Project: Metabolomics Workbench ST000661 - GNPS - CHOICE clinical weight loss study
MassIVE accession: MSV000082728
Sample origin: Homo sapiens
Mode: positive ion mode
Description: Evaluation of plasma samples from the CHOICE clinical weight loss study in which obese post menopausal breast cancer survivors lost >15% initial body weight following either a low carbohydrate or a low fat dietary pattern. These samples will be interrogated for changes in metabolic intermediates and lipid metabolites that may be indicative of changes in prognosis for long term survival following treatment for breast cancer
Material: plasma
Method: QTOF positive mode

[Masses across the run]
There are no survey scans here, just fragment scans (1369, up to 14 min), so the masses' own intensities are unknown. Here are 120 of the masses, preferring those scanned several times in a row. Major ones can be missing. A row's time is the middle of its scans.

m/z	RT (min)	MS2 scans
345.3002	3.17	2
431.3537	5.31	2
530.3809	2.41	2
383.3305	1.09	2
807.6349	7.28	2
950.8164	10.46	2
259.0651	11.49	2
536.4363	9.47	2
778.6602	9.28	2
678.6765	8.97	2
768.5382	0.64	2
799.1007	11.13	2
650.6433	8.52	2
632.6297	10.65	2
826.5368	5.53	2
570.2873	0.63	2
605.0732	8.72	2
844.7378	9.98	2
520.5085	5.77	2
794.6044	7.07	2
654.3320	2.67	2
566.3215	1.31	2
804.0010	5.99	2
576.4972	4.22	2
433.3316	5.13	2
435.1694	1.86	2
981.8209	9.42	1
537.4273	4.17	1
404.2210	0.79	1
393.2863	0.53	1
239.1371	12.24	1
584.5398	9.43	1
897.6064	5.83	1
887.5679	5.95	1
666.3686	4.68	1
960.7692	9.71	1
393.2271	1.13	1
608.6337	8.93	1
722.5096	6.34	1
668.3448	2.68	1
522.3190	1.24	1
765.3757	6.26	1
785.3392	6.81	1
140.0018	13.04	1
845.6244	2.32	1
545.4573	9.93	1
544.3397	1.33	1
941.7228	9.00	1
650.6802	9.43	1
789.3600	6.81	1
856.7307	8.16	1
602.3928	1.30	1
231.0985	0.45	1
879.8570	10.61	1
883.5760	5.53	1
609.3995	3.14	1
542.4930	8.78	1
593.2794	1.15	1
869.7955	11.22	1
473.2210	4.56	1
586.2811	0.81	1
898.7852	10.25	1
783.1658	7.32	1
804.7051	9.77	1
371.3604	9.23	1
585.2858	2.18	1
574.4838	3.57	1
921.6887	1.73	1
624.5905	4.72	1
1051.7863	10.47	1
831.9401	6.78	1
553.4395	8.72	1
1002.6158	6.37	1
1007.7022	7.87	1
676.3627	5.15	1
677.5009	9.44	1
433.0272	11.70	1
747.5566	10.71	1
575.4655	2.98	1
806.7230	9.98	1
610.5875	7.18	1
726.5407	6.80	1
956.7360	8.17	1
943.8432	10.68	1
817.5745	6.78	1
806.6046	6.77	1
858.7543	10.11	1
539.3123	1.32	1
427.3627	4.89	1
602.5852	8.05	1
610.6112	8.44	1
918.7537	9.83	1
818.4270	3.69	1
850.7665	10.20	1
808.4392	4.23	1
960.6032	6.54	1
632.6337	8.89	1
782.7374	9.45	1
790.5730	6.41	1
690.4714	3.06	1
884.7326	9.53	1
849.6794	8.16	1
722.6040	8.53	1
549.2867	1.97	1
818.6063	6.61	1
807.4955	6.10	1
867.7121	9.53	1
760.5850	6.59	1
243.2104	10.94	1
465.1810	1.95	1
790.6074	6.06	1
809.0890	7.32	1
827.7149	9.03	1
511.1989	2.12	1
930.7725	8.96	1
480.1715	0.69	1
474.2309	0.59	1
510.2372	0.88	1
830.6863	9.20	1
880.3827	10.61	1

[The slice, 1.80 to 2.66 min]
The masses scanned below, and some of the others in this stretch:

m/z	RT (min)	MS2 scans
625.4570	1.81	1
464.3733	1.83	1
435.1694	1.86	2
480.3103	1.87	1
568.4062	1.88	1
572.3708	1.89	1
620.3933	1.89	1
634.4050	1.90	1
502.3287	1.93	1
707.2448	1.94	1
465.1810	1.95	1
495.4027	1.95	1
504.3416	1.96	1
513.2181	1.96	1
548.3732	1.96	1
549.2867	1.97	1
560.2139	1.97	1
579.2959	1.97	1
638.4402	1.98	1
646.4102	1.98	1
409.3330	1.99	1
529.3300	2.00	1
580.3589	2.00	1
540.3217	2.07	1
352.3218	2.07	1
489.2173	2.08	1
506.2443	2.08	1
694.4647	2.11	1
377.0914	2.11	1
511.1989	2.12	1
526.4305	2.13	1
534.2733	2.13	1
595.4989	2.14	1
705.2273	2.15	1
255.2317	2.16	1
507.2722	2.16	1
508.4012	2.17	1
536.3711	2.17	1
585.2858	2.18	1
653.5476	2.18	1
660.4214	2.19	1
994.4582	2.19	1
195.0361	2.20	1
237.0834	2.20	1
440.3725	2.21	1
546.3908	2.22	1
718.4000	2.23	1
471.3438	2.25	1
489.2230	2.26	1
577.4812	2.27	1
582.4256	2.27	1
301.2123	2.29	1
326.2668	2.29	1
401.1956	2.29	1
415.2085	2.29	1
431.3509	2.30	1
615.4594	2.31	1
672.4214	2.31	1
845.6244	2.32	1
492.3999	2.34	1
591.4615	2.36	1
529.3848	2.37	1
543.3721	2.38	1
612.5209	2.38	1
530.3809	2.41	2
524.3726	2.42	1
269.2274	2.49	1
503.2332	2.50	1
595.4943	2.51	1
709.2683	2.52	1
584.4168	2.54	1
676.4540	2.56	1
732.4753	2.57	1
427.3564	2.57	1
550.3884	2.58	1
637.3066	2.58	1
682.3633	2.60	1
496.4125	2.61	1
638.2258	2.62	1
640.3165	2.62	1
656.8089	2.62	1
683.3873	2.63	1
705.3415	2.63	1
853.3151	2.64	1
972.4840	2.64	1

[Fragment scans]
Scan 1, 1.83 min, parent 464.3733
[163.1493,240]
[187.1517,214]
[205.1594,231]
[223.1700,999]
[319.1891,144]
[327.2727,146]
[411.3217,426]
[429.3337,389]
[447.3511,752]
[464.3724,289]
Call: Tentative composition C28H50NO4+. This scan alone may not settle the call.

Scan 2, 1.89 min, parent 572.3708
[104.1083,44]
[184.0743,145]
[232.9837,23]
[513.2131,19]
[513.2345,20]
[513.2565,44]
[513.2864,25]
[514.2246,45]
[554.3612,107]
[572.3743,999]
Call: Tentative composition C30H55NO7P+. Confidence 0.65. Likely class: Glycerophospholipids.
Peaks: m/z 572.3743 C30H55NO7P+ (precursor); m/z 554.3612 C30H53NO6P+ (H2O lost); m/z 232.9837 C7H6O7P+; m/z 184.0743 C5H15NO4P+

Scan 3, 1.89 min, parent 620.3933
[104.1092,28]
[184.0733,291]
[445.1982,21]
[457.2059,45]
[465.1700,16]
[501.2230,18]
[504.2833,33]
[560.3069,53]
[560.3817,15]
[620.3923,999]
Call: Tentative composition C31H59NO9P+. Confidence 0.89. Likely class: Glycerophospholipids.
Peaks: m/z 620.3923 C31H59NO9P+ (precursor); m/z 504.2833 C25H45O8P+•; m/z 184.0733 C5H15NO4P+

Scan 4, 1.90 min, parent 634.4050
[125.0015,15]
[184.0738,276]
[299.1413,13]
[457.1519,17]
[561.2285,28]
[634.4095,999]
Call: Tentative composition C32H61NO9P+. This scan alone may not settle the call. Confidence 0.67.
Peaks: m/z 634.4095 C32H61NO9P+ (precursor); m/z 299.1413 C15H24O4P+; m/z 184.0738 C5H15NO4P+

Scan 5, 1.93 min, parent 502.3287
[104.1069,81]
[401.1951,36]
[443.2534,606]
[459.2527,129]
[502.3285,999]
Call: Likely the lipid LPC O-16:1 (C24H50NO6P, [M+Na]+). Confidence 0.83.
Peaks: m/z 502.3285 C24H50NNaO6P+ (precursor); m/z 443.2534 C21H41NaO6P+ (C3H9N lost); m/z 104.1069 C5H14NO+

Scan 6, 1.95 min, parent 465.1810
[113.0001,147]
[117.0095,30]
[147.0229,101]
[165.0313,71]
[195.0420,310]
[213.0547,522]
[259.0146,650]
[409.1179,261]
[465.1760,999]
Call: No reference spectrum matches. Formula candidates: C20H35O8P2+, score 0.09. Precursor loses C4H8 to 409.1179.

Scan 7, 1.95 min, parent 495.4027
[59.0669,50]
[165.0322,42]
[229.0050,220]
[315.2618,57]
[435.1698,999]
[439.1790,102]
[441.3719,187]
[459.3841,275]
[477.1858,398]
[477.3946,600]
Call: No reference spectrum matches. No formula scored well. Precursor loses H2O to 477.3946, 2 H2O to 459.3841, 3 H2O to 441.3719.

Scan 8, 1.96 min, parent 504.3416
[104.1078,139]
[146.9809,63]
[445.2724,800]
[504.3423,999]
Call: Tentative composition C24H52NNaO6P+. This scan alone may not settle the call.

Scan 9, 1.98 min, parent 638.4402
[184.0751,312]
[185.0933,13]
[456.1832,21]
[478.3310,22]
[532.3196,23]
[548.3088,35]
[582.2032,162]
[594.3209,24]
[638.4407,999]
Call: Likely the lipid PS O-26:0 (C32H64NO9P, [M+H]+). This scan alone may not settle the call. Confidence 0.70.
Peaks: m/z 638.4407 C32H65NO9P+ (precursor); m/z 478.3310 C24H49NO6P+ (C8H16O3 lost); m/z 185.0933 C6H18O4P+; m/z 184.0751 C12H10NO+

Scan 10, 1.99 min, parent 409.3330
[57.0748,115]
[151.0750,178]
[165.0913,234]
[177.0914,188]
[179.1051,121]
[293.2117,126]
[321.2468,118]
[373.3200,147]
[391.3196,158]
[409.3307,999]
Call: Tentative composition C25H45O4+. This scan alone may not settle the call.

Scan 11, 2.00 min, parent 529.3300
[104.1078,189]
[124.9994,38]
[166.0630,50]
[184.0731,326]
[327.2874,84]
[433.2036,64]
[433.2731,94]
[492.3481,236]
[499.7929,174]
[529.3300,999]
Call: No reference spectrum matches. No formula scored well. Fragments with one fitting formula: 104.1078 C5H14NO+. Often a marker: 104.1078 (choline); isomers are possible.

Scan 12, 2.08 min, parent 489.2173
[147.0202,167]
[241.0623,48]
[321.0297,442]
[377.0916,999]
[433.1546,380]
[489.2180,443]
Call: Tentative composition C23H39O7P2+. This ion alone may not settle the call. Confidence 0.79.
Peaks: m/z 489.2180 C23H39O7P2+ (precursor); m/z 433.1546 C19H31O7P2+ (C4H8 lost); m/z 377.0916 C15H23O7P2+ (C8H16 lost); m/z 321.0297 C11H15O7P2+ (C12H24 lost); m/z 241.0623 C11H14O4P+; m/z 147.0202 C5H8O3P+

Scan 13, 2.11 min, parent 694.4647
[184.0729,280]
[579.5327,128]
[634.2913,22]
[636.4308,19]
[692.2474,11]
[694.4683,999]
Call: Tentative composition C35H69NO10P+. Confidence 0.58.
Peaks: m/z 694.4683 C35H69NO10P+ (precursor); m/z 184.0729 C5H15NO4P+

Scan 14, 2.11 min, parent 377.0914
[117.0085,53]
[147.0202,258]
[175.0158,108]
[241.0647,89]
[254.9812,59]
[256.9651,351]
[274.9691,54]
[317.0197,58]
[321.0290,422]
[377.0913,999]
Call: Probably not a sample metabolite as such: iron adduct ion, FeC17H23NO5+. Confidence 0.82.

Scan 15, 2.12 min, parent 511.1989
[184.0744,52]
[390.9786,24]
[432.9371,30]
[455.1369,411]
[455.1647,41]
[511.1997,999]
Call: Ion C23H38NaO7P2+, likely [M+Na]+ of C23H38O7P2; structure open. This ion alone may not settle the call. Confidence 0.75.
Peaks: m/z 511.1997 C23H38NaO7P2+ (precursor); m/z 455.1369 C19H30NaO7P2+ (C4H8 lost)

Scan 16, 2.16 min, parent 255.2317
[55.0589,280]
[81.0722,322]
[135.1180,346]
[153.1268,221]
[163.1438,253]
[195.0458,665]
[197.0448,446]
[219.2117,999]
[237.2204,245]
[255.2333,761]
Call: Ion C16H31O2+, likely [M+H]+ of C16H30O2; structure open.

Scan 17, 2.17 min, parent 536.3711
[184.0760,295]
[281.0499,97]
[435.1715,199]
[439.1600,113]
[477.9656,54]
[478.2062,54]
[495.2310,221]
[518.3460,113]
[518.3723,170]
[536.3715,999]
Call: Likely the lipid LPC 19:1 (C27H54NO7P, [M+H]+).

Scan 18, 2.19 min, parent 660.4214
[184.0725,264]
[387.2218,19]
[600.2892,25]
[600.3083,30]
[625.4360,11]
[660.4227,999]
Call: Likely the lipid PS O-28:3 (C34H62NO9P, [M+H]+). Confidence 0.72.
Peaks: m/z 660.4227 C34H63NO9P+ (precursor); m/z 184.0725 C5H15NO4P+

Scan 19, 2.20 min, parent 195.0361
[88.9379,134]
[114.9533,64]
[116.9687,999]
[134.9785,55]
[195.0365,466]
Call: Reads as inorganic or metal-containing ion. Confidence 0.80.

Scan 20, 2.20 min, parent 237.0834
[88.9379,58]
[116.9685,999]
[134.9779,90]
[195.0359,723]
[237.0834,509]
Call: Reads as inorganic or metal-containing ion. Confidence 0.93.

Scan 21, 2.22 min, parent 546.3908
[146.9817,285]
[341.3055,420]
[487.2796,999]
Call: Tentative composition C27H58NNaO6P+.

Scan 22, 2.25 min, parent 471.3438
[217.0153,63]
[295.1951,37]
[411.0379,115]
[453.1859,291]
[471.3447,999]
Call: Tentative composition C28H48NaO4+. This ion alone may not settle the call.

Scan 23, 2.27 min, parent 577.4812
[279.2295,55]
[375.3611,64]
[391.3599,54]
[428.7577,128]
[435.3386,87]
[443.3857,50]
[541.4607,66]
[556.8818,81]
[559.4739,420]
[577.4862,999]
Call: Ion C36H65O5+, likely [M+H]+ of C36H64O5; structure open. Confidence 0.75.
Peaks: m/z 577.4862 C36H65O5+ (precursor); m/z 559.4739 C36H63O4+ (H2O lost); m/z 541.4607 C36H61O3+ (2 H2O lost); m/z 375.3611 C26H47O+

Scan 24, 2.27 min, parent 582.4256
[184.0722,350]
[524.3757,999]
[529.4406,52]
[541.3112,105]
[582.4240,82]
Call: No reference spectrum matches. Formula candidates: C35H56N3O4+, score 0.14.

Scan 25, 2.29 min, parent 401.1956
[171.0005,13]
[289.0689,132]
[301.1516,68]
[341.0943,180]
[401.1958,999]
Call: Composition C21H30NaO6+; not identified further. This scan alone may not settle the call.

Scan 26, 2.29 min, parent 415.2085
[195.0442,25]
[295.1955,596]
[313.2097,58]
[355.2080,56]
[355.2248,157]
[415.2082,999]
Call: Tentative composition C22H32NaO6+. This ion alone may not settle the call.

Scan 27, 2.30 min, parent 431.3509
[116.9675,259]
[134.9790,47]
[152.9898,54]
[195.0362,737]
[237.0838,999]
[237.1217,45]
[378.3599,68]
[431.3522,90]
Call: Tentative composition C28H47O3+. This scan alone may not settle the call. Some main peaks are unassigned, so the spectrum may be mixed.

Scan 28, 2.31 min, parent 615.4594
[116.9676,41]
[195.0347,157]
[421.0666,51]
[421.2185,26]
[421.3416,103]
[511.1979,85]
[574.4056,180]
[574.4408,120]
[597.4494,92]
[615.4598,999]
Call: Tentative composition C36H64NaO6+. This ion alone may not settle the call.

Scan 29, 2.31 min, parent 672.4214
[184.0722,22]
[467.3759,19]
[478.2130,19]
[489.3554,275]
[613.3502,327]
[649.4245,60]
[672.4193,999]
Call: Tentative composition C33H64NNaO9P+. Confidence 0.65.
Peaks: m/z 672.4193 C33H64NNaO9P+ (precursor); m/z 613.3502 C30H55NaO9P+ (C3H9N lost)

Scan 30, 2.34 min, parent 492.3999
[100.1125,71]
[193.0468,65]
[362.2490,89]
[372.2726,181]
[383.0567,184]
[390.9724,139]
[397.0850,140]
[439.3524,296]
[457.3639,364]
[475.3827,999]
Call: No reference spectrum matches. No formula scored well. Precursor loses H2O + NH3 to 457.3639. Fragments with one fitting formula: 100.1125 C6H14N+.

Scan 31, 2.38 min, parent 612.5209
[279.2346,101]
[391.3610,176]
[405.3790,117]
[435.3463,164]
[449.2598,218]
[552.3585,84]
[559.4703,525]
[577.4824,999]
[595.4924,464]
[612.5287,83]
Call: Tentative composition C36H70NO6+. This ion alone may not settle the call. Confidence 0.68.
Peaks: m/z 595.4924 C36H67O6+ (NH3 lost); m/z 577.4824 C36H65O5+ (H2O + NH3 lost); m/z 559.4703 C36H63O4+ (2 H2O + NH3 lost)

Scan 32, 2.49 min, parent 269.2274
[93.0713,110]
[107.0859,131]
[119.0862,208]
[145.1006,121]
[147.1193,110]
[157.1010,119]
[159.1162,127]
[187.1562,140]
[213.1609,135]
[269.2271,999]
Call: Tentative composition C20H29+.

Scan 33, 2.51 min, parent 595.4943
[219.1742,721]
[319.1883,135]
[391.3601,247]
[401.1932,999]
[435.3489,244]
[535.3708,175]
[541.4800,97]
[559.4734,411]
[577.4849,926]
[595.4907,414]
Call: Ion C36H67O6+, likely [M+H]+ of C36H66O6; structure open. This scan alone may not settle the call. Confidence 0.81.
Ranked candidates for C36H66O6 [M+H]+: CCCCCCC(O)CC=CCCCCCCC(C(=O)O)C(=CCC(O)CCCCCC)CCCCCCCC(=O)O, p=4%; CCCCCCC(O)CC=CCCCCCCC(C(=O)O)C(=CCCCCCCCCO)CCCCCCCC(=O)O, p=3%; something else, p=93%
Peaks: m/z 595.4907 C36H67O6+ (precursor); m/z 577.4849 C36H65O5+ (H2O lost); m/z 559.4734 C36H63O4+ (2 H2O lost); m/z 541.4800 C33H65O5+ (C3H2O lost); m/z 435.3489 C27H47O4+ (C9H20O2 lost); m/z 219.1742 C15H23O+

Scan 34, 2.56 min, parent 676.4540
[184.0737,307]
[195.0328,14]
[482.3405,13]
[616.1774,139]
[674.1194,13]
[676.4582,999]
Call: Tentative composition C35H67NO9P+. Confidence 0.59.
Peaks: m/z 676.4582 C35H67NO9P+ (precursor); m/z 482.3405 C27H49NO4P+ (C8H18O5 lost); m/z 184.0737 C5H15NO4P+

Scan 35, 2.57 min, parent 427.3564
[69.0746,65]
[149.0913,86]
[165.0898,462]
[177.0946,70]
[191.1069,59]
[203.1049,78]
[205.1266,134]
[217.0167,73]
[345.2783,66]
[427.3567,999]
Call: Tentative composition C29H47O2+. This scan alone may not settle the call.

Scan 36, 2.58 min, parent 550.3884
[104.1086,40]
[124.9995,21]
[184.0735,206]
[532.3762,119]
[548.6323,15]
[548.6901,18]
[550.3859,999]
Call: Tentatively the lipid LPC 20:1 (C28H56NO7P, [M+H]+). Confidence 0.56.
Peaks: m/z 550.3859 C28H57NO7P+ (precursor); m/z 532.3762 C28H55NO6P+ (H2O lost); m/z 184.0735 C5H15NO4P+; m/z 124.9995 C2H6O4P+

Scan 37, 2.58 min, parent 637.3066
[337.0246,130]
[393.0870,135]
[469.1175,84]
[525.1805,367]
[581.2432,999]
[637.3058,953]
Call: Tentative composition C33H51O8P2+. This ion alone may not settle the call. Confidence 0.74.
Peaks: m/z 637.3058 C33H51O8P2+ (precursor); m/z 581.2432 C29H43O8P2+ (C4H8 lost); m/z 525.1805 C25H35O8P2+ (C8H16 lost); m/z 469.1175 C21H27O8P2+ (C12H24 lost); m/z 393.0870 C15H23O8P2+

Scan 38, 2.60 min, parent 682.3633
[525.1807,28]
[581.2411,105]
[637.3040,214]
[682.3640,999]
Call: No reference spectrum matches. Formula candidates: C31H56NO15+, score 0.68. Under C31H56NO15+: fragment formulas: 637.3040 C29H49O15+, 581.2411 C25H41O15+, 525.1807 C21H33O15+. Precursor loses C2H7N to 637.3040.

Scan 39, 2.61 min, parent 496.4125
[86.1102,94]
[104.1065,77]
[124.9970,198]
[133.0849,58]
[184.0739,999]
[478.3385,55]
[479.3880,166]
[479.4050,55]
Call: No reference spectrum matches. No formula scored well. Precursor loses NH3 to 479.3880. Fragments with one fitting formula: 104.1065 C5H14NO+.

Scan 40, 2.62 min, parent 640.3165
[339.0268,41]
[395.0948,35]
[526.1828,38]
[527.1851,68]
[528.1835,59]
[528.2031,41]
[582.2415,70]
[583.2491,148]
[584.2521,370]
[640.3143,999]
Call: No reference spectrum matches. Formula candidates: C28H50NO15+, score 0.41.

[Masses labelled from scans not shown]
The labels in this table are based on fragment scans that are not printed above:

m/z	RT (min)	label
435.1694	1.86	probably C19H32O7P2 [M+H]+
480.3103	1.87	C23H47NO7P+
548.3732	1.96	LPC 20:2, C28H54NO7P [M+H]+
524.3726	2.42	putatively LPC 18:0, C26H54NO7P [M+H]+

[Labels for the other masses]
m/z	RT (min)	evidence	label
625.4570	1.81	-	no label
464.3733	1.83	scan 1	tentatively C28H50NO4+
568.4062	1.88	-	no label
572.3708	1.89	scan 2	tentatively C30H55NO7P+
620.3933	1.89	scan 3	tentatively C31H59NO9P+
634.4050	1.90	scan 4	tentatively C32H61NO9P+
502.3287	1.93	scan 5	likely LPC O-16:1, C24H50NO6P [M+Na]+
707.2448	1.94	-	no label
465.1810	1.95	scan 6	no label
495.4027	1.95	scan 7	no label
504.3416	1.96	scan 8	tentatively C24H52NNaO6P+
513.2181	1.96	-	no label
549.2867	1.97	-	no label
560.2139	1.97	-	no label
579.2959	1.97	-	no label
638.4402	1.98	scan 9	likely PS O-26:0, C32H64NO9P [M+H]+
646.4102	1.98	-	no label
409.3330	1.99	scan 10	tentatively C25H45O4+
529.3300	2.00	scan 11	no label
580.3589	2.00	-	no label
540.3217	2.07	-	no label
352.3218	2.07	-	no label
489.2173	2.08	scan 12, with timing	probably [M+H]+ of the molecule that gives 511.1989 (C23H38O7P2)
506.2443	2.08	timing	probably [M+NH4]+ of the molecule that gives 511.1989 (C23H38O7P2)
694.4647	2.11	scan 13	tentatively C35H69NO10P+
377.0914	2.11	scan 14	probably an iron adduct ion
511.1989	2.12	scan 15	probably C23H38O7P2 [M+Na]+
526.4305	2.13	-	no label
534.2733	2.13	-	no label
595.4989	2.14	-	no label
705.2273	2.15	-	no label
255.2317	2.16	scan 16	probably C16H30O2 [M+H]+
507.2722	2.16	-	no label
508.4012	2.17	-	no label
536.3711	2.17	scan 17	likely LPC 19:1, C27H54NO7P [M+H]+
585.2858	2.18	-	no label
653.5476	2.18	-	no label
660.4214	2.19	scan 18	likely PS O-28:3, C34H62NO9P [M+H]+
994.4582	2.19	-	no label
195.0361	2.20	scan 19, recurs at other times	probably an inorganic or metal-containing ion (perhaps background, or a peak's tail)
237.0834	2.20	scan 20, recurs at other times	probably an inorganic or metal-containing ion (perhaps background, or a peak's tail)
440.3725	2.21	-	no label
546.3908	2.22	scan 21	tentatively C27H58NNaO6P+
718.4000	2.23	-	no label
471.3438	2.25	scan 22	tentatively C28H48NaO4+
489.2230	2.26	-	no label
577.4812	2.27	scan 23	probably C36H64O5 [M+H]+
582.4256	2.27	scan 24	no label
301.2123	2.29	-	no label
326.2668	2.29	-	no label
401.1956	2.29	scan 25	probably C21H30NaO6+
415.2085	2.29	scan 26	tentatively C22H32NaO6+
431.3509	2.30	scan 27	tentatively C28H47O3+ (the spectrum may be mixed)
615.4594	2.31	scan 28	tentatively C36H64NaO6+
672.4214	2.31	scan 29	tentatively C33H64NNaO9P+
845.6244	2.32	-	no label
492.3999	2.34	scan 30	no label
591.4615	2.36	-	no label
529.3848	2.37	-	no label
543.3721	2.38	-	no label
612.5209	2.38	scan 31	tentatively C36H70NO6+
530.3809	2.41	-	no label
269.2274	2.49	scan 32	tentatively C20H29+
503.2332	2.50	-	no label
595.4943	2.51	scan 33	probably C36H66O6 [M+H]+
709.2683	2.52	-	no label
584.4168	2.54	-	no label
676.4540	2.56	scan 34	tentatively C35H67NO9P+
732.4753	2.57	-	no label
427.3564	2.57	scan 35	tentatively C29H47O2+
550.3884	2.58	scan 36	tentatively LPC 20:1, C28H56NO7P [M+H]+
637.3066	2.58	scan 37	tentatively C33H51O8P2+
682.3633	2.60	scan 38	no label
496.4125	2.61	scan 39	no label
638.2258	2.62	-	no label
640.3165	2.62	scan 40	no label
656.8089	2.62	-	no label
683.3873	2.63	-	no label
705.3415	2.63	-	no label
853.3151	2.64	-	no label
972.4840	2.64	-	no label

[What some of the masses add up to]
- At 2.12 min, 3 masses probably come from one molecule, C23H38O7P2: 511.1989 [M+Na]+, 489.2173 [M+H]+ and 506.2443 [M+NH4]+.